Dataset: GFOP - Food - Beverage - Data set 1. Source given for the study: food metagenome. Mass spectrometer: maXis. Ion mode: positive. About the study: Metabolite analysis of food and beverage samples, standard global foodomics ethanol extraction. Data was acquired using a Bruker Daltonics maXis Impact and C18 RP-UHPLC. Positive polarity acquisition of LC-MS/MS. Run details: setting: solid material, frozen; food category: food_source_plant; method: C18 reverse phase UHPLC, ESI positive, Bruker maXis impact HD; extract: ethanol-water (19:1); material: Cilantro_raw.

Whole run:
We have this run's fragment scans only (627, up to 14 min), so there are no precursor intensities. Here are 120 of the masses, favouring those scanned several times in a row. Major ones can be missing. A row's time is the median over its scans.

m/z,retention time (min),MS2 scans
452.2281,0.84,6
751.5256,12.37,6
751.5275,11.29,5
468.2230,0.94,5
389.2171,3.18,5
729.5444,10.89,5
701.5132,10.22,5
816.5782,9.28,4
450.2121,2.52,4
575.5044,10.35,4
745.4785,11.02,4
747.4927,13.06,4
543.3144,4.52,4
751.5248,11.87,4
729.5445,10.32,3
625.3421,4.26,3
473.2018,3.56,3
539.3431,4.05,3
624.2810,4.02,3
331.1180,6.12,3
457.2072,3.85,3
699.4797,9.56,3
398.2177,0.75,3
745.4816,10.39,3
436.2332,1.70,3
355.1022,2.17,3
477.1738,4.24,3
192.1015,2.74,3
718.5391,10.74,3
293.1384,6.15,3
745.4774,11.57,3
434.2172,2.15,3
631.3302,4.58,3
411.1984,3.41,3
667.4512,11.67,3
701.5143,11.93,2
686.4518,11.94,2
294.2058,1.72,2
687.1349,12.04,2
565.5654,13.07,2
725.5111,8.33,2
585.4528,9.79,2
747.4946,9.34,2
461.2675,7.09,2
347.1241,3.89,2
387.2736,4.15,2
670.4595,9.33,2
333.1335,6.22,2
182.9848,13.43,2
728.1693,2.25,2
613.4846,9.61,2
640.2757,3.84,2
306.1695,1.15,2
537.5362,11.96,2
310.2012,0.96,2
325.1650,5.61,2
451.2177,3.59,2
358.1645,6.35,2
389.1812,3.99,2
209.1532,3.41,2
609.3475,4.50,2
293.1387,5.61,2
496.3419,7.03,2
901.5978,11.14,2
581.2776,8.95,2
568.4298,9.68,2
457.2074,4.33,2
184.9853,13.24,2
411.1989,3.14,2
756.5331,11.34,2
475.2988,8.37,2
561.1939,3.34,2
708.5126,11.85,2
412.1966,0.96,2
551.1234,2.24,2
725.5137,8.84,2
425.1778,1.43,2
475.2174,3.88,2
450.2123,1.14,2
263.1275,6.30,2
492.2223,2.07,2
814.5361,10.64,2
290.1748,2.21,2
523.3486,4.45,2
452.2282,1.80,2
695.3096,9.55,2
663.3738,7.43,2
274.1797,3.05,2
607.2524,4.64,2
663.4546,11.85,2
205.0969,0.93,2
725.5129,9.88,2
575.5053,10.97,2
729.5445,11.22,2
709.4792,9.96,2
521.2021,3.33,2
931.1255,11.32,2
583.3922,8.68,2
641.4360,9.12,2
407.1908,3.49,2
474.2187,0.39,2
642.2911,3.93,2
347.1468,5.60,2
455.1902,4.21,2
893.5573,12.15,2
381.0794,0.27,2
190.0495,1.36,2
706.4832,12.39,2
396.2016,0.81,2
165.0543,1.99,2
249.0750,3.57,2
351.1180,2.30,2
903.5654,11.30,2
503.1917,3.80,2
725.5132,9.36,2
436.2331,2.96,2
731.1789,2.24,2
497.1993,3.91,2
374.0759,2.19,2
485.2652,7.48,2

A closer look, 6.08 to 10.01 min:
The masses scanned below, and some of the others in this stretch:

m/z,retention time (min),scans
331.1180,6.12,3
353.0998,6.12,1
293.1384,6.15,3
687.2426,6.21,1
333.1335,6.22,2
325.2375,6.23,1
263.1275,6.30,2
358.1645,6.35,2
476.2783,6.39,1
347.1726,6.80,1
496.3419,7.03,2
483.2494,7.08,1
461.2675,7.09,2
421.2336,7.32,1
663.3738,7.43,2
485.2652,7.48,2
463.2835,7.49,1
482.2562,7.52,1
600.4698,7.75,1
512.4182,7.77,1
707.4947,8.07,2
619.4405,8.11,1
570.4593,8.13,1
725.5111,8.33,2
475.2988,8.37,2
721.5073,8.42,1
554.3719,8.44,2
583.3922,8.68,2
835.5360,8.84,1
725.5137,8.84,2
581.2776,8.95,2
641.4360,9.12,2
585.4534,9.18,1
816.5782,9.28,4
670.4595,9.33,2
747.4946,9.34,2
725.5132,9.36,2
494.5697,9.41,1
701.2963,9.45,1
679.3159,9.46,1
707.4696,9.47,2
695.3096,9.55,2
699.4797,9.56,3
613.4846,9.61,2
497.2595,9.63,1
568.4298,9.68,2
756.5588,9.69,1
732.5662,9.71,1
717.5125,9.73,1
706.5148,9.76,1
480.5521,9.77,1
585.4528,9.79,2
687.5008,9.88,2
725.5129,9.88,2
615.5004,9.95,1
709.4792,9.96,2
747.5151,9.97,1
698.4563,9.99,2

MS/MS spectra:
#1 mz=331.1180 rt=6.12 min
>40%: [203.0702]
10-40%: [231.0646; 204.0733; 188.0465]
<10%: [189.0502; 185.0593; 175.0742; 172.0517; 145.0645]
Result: Likely formula C18H18O6 ([M+H]+, ion C18H19O6+).
Peak assignments:
m/z 145.0645 C10H9O+ (loss of C8H10O5)
m/z 175.0742 C11H11O2+ (loss of C7H8O4)
m/z 185.0593 C12H9O2+ (loss of C6H10O4)
m/z 203.0702 C12H11O3+ (loss of C6H8O3)
m/z 231.0646 C13H11O4+ (loss of C5H8O2)

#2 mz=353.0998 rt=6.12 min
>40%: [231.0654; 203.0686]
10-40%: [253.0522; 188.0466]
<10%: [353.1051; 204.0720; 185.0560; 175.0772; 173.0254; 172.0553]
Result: Appears at about the same time as scan 1, and together they fit one molecule, C18H18O6, as [M+H]+ there and [M+Na]+ here. That would make the ion C18H18NaO6+.
Peak assignments:
m/z 185.0560 C10H10NaO2+ (loss of C8H8O4)
m/z 231.0654 C13H11O4+ (loss of C5H7NaO2)

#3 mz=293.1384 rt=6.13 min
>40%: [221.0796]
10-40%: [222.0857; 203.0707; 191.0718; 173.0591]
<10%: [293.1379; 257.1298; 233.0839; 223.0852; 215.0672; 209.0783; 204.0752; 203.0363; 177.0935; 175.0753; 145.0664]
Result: Tentative composition C16H21O5+. Another ion of the same compound would help confirm this.
Peak assignments:
m/z 173.0591 C11H9O2+ (loss of C5H12O3)
m/z 175.0753 C11H11O2+ (loss of C5H10O3)
m/z 203.0707 C12H11O3+ (loss of C4H10O2)
m/z 221.0796 C12H13O4+ (loss of C4H8O)
m/z 293.1379 precursor

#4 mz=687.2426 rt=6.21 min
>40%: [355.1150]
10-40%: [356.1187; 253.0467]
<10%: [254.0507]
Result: Composition C36H40NaO12+; not identified further.
Peak assignments:
m/z 253.0467 C13H10NaO4+

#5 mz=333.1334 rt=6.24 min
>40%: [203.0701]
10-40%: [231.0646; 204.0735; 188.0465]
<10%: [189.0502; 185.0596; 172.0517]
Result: Likely formula C18H20O6 ([M+H]+, ion C18H21O6+).
Peak assignments:
m/z 185.0596 C12H9O2+ (loss of C6H12O4)
m/z 203.0701 C12H11O3+ (loss of C6H10O3)
m/z 231.0646 C13H11O4+ (loss of C5H10O2)

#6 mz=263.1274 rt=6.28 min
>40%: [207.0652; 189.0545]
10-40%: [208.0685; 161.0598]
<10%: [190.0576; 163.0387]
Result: Likely formula C15H18O4 ([M+H]+, ion C15H19O4+).
Peak assignments:
m/z 161.0598 C10H9O2+ (loss of C5H10O2)
m/z 163.0387 C9H7O3+ (loss of C6H12O)
m/z 189.0545 C11H9O3+ (loss of C4H10O)
m/z 207.0652 C11H11O4+ (loss of C4H8)

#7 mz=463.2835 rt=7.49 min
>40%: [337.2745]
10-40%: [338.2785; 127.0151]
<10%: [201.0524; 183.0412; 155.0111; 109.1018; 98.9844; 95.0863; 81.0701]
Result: [M+H]+ of C23H43O7P; a weak lead is CCCCCC=CCC=CCCCCCCCC(=O)OCC(O)COP(=O)(O)OCC or something close to it. Class: Glycerophospholipids.
Peak assignments:
m/z 81.0701 C6H9+
m/z 95.0863 C7H11+
m/z 98.9844 H4O4P+
m/z 109.1018 C8H13+
m/z 127.0151 C2H8O4P+
m/z 183.0412 C5H12O5P+
m/z 201.0524 C5H14O6P+
m/z 337.2745 C21H37O3+ (loss of C2H7O4P)
Structure candidates for C23H43O7P [M+H]+, most likely first:
CCCCCC=CCC=CCCCCCCCC(=O)OCC(O)COP(=O)(O)OCC, p=0.41
CCCCCC=CCC=CCCCCCCCC(=O)OC(CO)COP(=O)(O)OCC (in silico), p=0.05
something else, p=0.54

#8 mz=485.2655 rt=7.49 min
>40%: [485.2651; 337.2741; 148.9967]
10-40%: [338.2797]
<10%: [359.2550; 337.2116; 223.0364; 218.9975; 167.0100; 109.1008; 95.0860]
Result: Comes out with scan 7, and together they fit one molecule, C23H43O7P, as [M+H]+ there and [M+Na]+ here. [M+Na]+ of C23H43O7P; a weak lead is CCCCCC=CCC=CCCCCCCCC(=O)OCC(O)COP(=O)(O)OCC or something close to it.
Peak assignments:
m/z 95.0860 C7H11+
m/z 109.1008 C8H13+
m/z 148.9967 C2H7NaO4P+
m/z 337.2741 C21H37O3+ (loss of C2H6NaO4P)
m/z 359.2550 C21H36NaO3+ (loss of C2H7O4P)
m/z 485.2651 precursor
Structure candidates for C23H43O7P [M+Na]+, most likely first:
CCCCCC=CCC=CCCCCCCCC(=O)OCC(O)COP(=O)(O)OCC, p=0.35
CCCCCC=CCC=CCCCCCCCC(=O)OCC(O)COP(=O)(OC)OC (in silico), p=0.07
something else, p=0.58

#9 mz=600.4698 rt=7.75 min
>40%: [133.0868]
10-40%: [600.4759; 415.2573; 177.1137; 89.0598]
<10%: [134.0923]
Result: Composition C30H66NO10+; not identified further. Class: Organooxygen compounds.
Peak assignments:
m/z 89.0598 C4H9O2+
m/z 133.0868 C6H13O3+

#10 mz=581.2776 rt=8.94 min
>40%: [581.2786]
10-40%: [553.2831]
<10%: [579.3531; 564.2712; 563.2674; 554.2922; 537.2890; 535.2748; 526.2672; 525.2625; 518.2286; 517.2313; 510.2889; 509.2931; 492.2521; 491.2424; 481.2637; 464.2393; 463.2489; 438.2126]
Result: Likely formula C34H36N4O5 ([M+H]+, ion C34H37N4O5+). Class: Tetrapyrroles and derivatives.
Peak assignments:
m/z 464.2393 C28H34NO5+ (loss of C6H3N3)
m/z 491.2424 C31H31N4O2+ (loss of C3H6O3)
m/z 509.2931 C32H37N4O2+ (loss of C2O3)
m/z 537.2890 C33H37N4O3+ (loss of CO2)
m/z 553.2831 C33H37N4O4+ (loss of CO)
m/z 563.2674 C34H35N4O4+ (loss of H2O)
m/z 581.2786 precursor
Structure candidates for C34H36N4O5 [M+H]+, most likely first:
C=CC1=C(C)c2cc3nc(c4c5[nH]c(cc6[nH]c(cc1n2)C(C)C6CC)c(C)c5C(=O)OC4=O)C(CCC(=O)OC)C3C, p=0.04
CCC1=C(C=O)c2cc3[nH]c(c(C)c4nc(c5c6[nH]c(cc1n2)c(C)c6C(O)=C5)C(CCC(=O)O)C4C)c(C)c3C(C)O, p=0.04
C=Cc1c2[nH]c(c1C)C=C1NC(=C3CC(=O)OC(=O)c4c3[nH]c(c4C)C=c3[nH]c(c(C)c3CC)=C2)C(CCC(=O)O)C1C, p=0.04
something else, p=0.88

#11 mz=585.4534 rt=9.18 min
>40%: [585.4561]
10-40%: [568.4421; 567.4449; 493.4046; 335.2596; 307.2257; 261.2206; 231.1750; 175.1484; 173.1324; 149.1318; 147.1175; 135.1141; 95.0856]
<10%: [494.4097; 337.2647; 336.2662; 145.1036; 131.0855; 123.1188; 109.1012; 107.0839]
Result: Tentative composition C37H61O5+.
Peak assignments:
m/z 95.0856 C7H11+
m/z 107.0839 C8H11+
m/z 109.1012 C8H13+
m/z 131.0855 C10H11+
m/z 147.1175 C11H15+
m/z 149.1318 C11H17+
m/z 173.1324 C13H17+
m/z 175.1484 C13H19+
m/z 231.1750 C16H23O+
m/z 261.2206 C18H29O+
m/z 307.2257 C19H31O3+
m/z 335.2596 C21H35O3+
m/z 493.4046 C34H53O2+ (loss of C3H8O3)
m/z 567.4449 C37H59O4+ (loss of H2O)
m/z 585.4561 precursor

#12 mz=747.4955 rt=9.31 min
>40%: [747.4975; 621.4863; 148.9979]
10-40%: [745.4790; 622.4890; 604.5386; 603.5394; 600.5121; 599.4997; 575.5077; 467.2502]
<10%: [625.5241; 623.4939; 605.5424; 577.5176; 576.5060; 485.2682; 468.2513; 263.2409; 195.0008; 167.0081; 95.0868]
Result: Likely formula C41H73O8P ([M+Na]+, ion C41H73NaO8P+). Class: Glycerophospholipids.
Peak assignments:
m/z 148.9979 C2H7NaO4P+
m/z 167.0081 C2H9NaO5P+
m/z 467.2502 C23H41NaO6P+
m/z 485.2682 C25H42O7P+
m/z 747.4975 precursor

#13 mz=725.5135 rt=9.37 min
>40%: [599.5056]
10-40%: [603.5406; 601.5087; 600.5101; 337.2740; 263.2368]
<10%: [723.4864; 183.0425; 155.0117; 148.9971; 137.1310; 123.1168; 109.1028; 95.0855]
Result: Comes out with scan 12, and together they fit one molecule, C41H73O8P, as [M+Na]+ there and [M+H]+ here. So this ion is probably C41H74O8P+.
Peak assignments:
m/z 95.0855 C7H11+
m/z 123.1168 C9H15+
m/z 137.1310 C10H17+
m/z 263.2368 C18H31O+
m/z 337.2740 C21H37O3+
m/z 599.5056 C39H67O4+ (loss of C2H7O4P)

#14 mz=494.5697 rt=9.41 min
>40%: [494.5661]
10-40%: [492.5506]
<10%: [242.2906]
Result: Composition C34H72N+; not identified further.

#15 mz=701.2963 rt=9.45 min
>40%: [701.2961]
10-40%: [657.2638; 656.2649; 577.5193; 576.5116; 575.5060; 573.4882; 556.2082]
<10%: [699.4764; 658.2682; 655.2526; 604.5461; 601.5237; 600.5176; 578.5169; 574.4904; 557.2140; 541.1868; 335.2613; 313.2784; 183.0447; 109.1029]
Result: Tentative composition C39H42N4NaO7+. Another ion of the same compound would help confirm this.

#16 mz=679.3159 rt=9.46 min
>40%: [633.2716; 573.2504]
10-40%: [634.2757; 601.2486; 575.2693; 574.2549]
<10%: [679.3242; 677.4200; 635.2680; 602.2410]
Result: Tentative composition C39H43N4O7+. A better scan would help confirm this.
Peak assignments:
m/z 573.2504 C35H33N4O4+ (loss of C4H10O3)
m/z 601.2486 C36H33N4O5+
m/z 633.2716 C37H37N4O6+ (loss of C2H6O)

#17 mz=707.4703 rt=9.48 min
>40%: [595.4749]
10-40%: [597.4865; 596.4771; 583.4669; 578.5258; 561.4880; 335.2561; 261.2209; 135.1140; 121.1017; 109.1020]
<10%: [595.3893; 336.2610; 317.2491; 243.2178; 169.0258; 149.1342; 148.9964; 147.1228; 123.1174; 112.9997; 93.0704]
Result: By mass alone: 147.1228 C5H15N4O+, 123.1174 C9H15+, 121.1017 C9H13+, 109.1020 C8H13+, 93.0704 C7H9+.

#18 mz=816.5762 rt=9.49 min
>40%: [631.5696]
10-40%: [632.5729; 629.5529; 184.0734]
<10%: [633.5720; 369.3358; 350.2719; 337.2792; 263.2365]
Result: PS 38:2, C44H82NO10P, [M+H]+; phosphatidylserine by its class-specific fragments.
Peak assignments:
m/z 263.2365 C18H31O+
m/z 369.3358 C23H45O3+
m/z 629.5529 C41H73O4+ (loss of C3H10NO6P)
m/z 631.5696 C41H75O4+ (loss of C3H8NO6P)

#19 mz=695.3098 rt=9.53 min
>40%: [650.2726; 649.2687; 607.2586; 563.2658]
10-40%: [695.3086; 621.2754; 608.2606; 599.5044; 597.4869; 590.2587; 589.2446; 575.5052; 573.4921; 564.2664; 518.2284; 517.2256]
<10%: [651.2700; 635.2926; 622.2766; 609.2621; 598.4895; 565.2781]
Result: Precursor loses C2H6O to 649.2687, C5H8O4 to 563.2658.

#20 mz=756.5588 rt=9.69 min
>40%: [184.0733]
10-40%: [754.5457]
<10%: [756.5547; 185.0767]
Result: Likely formula C42H78NO8P ([M+H]+, ion C42H79NO8P+).
Peak assignments:
m/z 184.0733 C5H15NO4P+
m/z 756.5547 precursor

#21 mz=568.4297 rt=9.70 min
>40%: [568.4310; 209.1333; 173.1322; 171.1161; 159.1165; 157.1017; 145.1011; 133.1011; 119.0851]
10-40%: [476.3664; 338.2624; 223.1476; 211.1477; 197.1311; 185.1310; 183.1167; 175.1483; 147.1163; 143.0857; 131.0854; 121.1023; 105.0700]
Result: By mass alone: 173.1322 C13H17+, 159.1165 C12H15+, 157.1017 C12H13+, 145.1011 C11H13+, 143.0857 C11H11+, 133.1011 C10H13+, 131.0854 C10H11+, 121.1023 C9H13+, 119.0851 C9H11+, 105.0700 C8H9+.

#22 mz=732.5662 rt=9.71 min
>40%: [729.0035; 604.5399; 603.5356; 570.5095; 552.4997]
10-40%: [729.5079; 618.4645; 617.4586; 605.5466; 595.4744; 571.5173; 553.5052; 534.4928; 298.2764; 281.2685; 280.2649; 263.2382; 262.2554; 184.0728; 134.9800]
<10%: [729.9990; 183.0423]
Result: Tentatively the lipid HexCer 34:1;O4 (C40H77NO10, [M+H]+).
Peak assignments:
m/z 183.0423 C12H7O2+
m/z 263.2382 C18H31O+
m/z 280.2649 C18H34NO+
m/z 552.4997 C34H66NO4+ (loss of C6H12O6)
m/z 570.5095 C34H68NO5+ (loss of C6H10O5)
m/z 595.4744 C32H67O9+ (loss of C8H11NO)
m/z 603.5356 C39H71O4+
m/z 605.5466 C39H73O4+ (loss of CH5NO6)
m/z 617.4586 C34H65O9+ (loss of C6H13NO)

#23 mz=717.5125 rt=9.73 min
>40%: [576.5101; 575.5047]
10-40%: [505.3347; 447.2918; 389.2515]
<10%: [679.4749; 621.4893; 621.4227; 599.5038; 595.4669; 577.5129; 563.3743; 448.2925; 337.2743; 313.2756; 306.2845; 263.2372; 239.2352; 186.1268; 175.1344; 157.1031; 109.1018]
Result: Tentative composition C39H74O9P+. A better scan would help confirm this.
Peak assignments:
m/z 109.1018 C8H13+
m/z 239.2352 C16H31O+
m/z 263.2372 C18H31O+
m/z 313.2756 C19H37O3+
m/z 337.2743 C21H37O3+
m/z 563.3743 C29H56O8P+ (loss of C10H18O)
m/z 575.5047 C37H67O4+ (loss of C2H7O5P)
m/z 595.4669 C32H68O7P+ (loss of C7H6O2)
m/z 621.4227 C36H62O6P+
Structure candidates for C39H73O9P [M+H]+, most likely first:
Phosphatidyl ethanol, CCCCCCC=CCCCCCCCC(=O)OC(COC(=O)CCCCCCCC=CCCCCCCCC)COP(=O)(O)OCCO, p=0.16
CCCCCCC=CCCCCCCCCCC(=O)OC(COC(=O)CCCCCCCC=CCCCCCC)COP(=O)(O)OCCO, p=0.14
something else, p=0.70

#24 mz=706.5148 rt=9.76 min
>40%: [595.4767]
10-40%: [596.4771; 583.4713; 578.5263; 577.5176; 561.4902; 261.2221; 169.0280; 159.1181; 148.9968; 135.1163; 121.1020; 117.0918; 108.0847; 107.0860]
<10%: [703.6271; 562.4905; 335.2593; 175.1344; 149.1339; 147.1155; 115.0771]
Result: By mass alone: 121.1020 C9H13+, 117.0918 C6H13O2+, 107.0860 C8H11+.

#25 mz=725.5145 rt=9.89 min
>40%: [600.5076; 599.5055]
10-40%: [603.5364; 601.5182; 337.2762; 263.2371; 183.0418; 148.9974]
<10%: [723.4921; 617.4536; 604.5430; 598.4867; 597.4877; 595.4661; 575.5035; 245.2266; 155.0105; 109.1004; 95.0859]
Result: Likely formula C41H73O8P ([M+H]+, ion C41H74O8P+).
Peak assignments:
m/z 95.0859 C7H11+
m/z 109.1004 C8H13+
m/z 155.0105 C3H8O5P+
m/z 183.0418 C5H12O5P+
m/z 245.2266 C18H29+
m/z 263.2371 C18H31O+
m/z 337.2762 C21H37O3+
m/z 575.5035 C37H67O4+ (loss of C4H7O4P)
m/z 599.5055 C39H67O4+ (loss of C2H7O4P)
m/z 601.5182 C39H69O4+ (loss of C2H5O4P)
m/z 603.5364 C39H71O4+ (loss of C2H3O4P)

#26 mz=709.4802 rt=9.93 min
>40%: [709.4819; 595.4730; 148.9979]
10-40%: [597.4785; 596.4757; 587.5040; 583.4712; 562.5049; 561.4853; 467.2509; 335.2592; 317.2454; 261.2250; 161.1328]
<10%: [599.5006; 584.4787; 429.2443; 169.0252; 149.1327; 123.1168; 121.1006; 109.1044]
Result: Likely formula C38H71O8P ([M+Na]+, ion C38H71NaO8P+).
Peak assignments:
m/z 121.1006 C9H13+
m/z 123.1168 C9H15+
m/z 148.9979 C2H7NaO4P+
m/z 149.1327 C11H17+
m/z 161.1328 C12H17+
m/z 335.2592 C21H35O3+
m/z 467.2509 C23H41NaO6P+
m/z 587.5040 C36H68NaO4+ (loss of C2H3O4P)
m/z 599.5006 C37H68NaO4+ (loss of CH3O4P)
m/z 709.4819 precursor
Structure candidates for C38H71O8P [M+Na]+, most likely first:
CCCCCC=CCC=CCCCCCCCC(=O)OC(COC(=O)CCCCCCCCCCCCCC)COP(=O)(O)OCC, p=0.26
CCCC=CCCCCCCCC(=O)OCC(COP(=O)(O)OCC)OC(=O)CCCCCCCCCC=CCCCCCCCC, p=0.07
CCCCCCC=CCC=CCCCCCCCCCC(=O)OC(COC(=O)CCCCCCCCCCC)COP(=O)(O)OCC, p=0.07
CCCC=CCC=CCCCCCCCC(=O)OC(COC(=O)CCCCCCCCCCCCCCCC)COP(=O)(O)OCC, p=0.05
something else, p=0.55

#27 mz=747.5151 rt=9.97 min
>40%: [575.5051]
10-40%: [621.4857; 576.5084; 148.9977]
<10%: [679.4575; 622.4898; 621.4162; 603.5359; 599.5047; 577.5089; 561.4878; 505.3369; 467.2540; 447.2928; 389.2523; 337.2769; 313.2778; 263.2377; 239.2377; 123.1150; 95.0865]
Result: Likely formula C40H75O10P ([M+H]+, ion C40H76O10P+). A better scan would help confirm this.
Peak assignments:
m/z 95.0865 C7H11+
m/z 239.2377 C16H31O+
m/z 263.2377 C18H31O+
m/z 389.2523 C20H37O7+
m/z 561.4878 C36H65O4+ (loss of C4H11O6P)
m/z 575.5051 C37H67O4+ (loss of C3H9O6P)
m/z 599.5047 C39H67O4+
m/z 603.5359 C39H71O4+ (loss of CH5O6P)
m/z 621.4162 C32H62O9P+ (loss of C8H14O)
m/z 621.4857 C34H70O7P+ (loss of C6H6O3)
m/z 679.4575 C35H68O10P+ (loss of C5H8)

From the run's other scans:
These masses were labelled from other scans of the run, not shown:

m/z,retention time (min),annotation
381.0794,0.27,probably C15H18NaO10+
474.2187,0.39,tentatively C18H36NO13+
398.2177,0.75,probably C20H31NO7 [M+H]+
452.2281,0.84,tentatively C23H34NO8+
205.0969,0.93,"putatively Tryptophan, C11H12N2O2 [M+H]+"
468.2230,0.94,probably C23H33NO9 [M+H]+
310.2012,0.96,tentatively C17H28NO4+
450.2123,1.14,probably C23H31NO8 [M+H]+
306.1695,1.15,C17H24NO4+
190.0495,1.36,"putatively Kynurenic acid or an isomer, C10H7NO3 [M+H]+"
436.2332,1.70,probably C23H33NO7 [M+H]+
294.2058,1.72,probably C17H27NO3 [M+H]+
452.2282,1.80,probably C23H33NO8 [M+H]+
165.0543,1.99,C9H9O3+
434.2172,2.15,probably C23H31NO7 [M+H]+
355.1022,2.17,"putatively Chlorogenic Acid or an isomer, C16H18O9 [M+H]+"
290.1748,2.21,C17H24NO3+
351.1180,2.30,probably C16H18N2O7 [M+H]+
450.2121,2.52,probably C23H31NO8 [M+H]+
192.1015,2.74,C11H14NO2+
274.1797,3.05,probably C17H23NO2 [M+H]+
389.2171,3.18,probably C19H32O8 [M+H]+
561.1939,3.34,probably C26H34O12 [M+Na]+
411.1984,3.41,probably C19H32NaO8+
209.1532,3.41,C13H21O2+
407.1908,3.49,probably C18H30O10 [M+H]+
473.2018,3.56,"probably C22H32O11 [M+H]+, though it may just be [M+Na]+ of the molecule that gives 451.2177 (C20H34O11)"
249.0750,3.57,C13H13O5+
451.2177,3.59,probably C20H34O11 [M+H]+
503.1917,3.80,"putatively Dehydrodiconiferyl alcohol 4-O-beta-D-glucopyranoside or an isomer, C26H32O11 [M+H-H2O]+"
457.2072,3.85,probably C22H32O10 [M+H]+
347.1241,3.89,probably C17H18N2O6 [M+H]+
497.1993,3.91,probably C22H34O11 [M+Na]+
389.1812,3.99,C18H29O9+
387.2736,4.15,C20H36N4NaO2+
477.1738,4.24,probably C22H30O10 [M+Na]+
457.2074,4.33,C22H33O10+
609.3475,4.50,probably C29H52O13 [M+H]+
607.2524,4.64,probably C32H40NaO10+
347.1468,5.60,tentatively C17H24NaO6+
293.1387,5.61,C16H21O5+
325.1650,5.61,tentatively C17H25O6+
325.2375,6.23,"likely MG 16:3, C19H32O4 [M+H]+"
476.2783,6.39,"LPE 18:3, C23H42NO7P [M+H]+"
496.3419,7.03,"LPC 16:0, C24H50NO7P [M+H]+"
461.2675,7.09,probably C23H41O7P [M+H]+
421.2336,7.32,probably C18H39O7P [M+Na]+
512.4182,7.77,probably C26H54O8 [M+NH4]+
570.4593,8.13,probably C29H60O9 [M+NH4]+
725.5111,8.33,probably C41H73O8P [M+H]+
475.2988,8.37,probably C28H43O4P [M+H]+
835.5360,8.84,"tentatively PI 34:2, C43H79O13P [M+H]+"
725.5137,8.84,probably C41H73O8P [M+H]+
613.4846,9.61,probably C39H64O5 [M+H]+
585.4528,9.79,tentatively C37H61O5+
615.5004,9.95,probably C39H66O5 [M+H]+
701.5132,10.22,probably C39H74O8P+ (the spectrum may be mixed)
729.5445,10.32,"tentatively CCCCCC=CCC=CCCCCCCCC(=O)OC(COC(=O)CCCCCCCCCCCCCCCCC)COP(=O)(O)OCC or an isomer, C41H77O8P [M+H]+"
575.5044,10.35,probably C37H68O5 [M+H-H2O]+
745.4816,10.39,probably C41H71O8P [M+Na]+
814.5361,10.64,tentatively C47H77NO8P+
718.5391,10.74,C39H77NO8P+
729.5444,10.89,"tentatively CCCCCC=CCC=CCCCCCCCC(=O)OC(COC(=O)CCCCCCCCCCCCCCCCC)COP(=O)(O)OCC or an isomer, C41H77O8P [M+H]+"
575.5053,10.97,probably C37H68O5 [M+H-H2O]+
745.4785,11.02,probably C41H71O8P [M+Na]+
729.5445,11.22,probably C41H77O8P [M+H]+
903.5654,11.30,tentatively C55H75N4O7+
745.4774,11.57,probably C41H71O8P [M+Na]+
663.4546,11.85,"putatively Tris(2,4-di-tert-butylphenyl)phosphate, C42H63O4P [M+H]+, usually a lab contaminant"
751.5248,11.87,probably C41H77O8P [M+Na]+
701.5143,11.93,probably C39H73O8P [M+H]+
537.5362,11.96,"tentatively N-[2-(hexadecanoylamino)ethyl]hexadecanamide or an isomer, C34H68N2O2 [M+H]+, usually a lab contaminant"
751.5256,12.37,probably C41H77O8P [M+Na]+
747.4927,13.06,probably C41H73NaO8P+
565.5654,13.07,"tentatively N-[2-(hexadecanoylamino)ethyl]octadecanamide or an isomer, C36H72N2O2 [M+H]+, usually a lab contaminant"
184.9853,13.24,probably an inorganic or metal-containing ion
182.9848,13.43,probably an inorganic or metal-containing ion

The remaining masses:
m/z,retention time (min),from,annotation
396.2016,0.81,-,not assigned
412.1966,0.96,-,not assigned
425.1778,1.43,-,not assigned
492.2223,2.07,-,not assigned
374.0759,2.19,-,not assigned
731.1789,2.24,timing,probably [2M+Na]+ of the molecule that gives 355.1022 (putatively Chlorogenic Acid or an isomer)
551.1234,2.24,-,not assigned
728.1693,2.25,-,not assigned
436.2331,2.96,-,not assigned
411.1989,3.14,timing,probably [M+Na]+ of the molecule that gives 389.2171 (C19H32O8)
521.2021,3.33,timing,probably [M+H-H2O]+ of the molecule that gives 561.1939 (C26H34O12)
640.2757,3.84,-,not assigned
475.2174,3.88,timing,probably [M+H]+ of the molecule that gives 497.1993 (C22H34O11)
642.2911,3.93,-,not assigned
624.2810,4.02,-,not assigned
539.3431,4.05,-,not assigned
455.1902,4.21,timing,probably [M+H]+ of the molecule that gives 477.1738 (C22H30O10)
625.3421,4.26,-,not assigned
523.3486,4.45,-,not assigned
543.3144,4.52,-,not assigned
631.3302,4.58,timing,probably [M+Na]+ of the molecule that gives 609.3475 (C29H52O13)
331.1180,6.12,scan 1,probably C18H18O6 [M+H]+
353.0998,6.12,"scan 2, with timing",probably [M+Na]+ of the molecule that gives 331.1180 (C18H18O6)
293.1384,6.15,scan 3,tentatively C16H21O5+
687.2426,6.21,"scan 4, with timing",probably [2M+Na]+ of the molecule that gives 333.1335 (C18H20O6)
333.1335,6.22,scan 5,probably C18H20O6 [M+H]+
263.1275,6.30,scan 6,probably C15H18O4 [M+H]+
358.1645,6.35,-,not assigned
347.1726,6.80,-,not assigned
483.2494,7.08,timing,probably [M+Na]+ of the molecule that gives 461.2675 (C23H41O7P)
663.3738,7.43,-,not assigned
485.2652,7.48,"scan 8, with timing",probably [M+Na]+ of the molecule that gives 463.2835 (tentatively CCCCCC=CCC=CCCCCCCCC(=O)OCC(O)COP(=O)(O)OCC or an isomer)
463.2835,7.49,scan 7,"tentatively CCCCCC=CCC=CCCCCCCCC(=O)OCC(O)COP(=O)(O)OCC or an isomer, C23H43O7P [M+H]+"
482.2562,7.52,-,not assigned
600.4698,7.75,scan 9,C30H66NO10+
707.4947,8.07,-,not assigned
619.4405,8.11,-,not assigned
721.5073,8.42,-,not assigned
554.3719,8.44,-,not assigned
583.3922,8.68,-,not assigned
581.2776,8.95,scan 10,probably C34H36N4O5 [M+H]+
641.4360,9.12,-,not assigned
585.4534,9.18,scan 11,tentatively C37H61O5+
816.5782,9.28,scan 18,"PS 38:2, C44H82NO10P [M+H]+"
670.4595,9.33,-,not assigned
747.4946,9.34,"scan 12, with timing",probably [M+Na]+ of the molecule that gives 725.5132 (C41H73O8P)
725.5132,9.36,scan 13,probably C41H73O8P [M+H]+
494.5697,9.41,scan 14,probably C34H72N+
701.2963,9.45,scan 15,tentatively C39H42N4NaO7+
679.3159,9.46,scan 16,tentatively C39H43N4O7+
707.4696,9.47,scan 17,not assigned
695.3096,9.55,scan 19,not assigned
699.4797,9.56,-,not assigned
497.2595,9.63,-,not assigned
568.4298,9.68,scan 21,not assigned
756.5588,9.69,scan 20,probably C42H78NO8P [M+H]+
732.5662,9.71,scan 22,"tentatively HexCer 34:1;O4, C40H77NO10 [M+H]+"
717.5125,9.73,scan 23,tentatively C39H74O9P+
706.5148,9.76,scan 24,not assigned
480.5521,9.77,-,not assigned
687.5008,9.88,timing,probably [M+H]+ of the molecule that gives 709.4792 (C38H71O8P)
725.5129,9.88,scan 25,probably C41H73O8P [M+H]+
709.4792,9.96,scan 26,probably C38H71O8P [M+Na]+
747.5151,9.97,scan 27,probably C40H75O10P [M+H]+
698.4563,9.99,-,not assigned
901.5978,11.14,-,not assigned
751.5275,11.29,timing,probably [M+Na]+ of the molecule that gives 729.5445 (C41H77O8P)
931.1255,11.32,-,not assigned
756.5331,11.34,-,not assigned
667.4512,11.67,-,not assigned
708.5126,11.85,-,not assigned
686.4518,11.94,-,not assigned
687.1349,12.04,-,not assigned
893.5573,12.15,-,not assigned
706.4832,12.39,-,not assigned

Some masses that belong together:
- At 2.17 min, 2 masses probably come from one molecule, putatively Chlorogenic Acid or an isomer (C16H18O9): 355.1022 [M+H]+ and 731.1789 [2M+Na]+.
- At 3.18 min, 2 masses probably come from one molecule, C19H32O8: 389.2171 [M+H]+ and 411.1989 [M+Na]+.
- At 3.34 min, 2 masses probably come from one molecule, C26H34O12: 561.1939 [M+Na]+ and 521.2021 [M+H-H2O]+.
- At 3.91 min, 2 masses probably come from one molecule, C22H34O11: 497.1993 [M+Na]+ and 475.2174 [M+H]+.
- At 4.24 min, 2 masses probably come from one molecule, C22H30O10: 477.1738 [M+Na]+ and 455.1902 [M+H]+.
- At 4.50 min, 2 masses probably come from one molecule, C29H52O13: 609.3475 [M+H]+ and 631.3302 [M+Na]+.
- At 6.12 min, 2 masses probably come from one molecule, C18H18O6: 331.1180 [M+H]+ and 353.0998 [M+Na]+.
- At 6.22 min, 2 masses probably come from one molecule, C18H20O6: 333.1335 [M+H]+ and 687.2426 [2M+Na]+.
- At 7.09 min, 2 masses probably come from one molecule, C23H41O7P: 461.2675 [M+H]+ and 483.2494 [M+Na]+.
- At 7.49 min, 2 masses probably come from one molecule, tentatively CCCCCC=CCC=CCCCCCCCC(=O)OCC(O)COP(=O)(O)OCC or an isomer (C23H43O7P): 463.2835 [M+H]+ and 485.2652 [M+Na]+.
- At 9.36 min, 2 masses probably come from one molecule, C41H73O8P: 725.5132 [M+H]+ and 747.4946 [M+Na]+.
- At 9.96 min, 2 masses probably come from one molecule, C38H71O8P: 709.4792 [M+Na]+ and 687.5008 [M+H]+.
- At 11.22 min, 2 masses probably come from one molecule, C41H77O8P: 729.5445 [M+H]+ and 751.5275 [M+Na]+.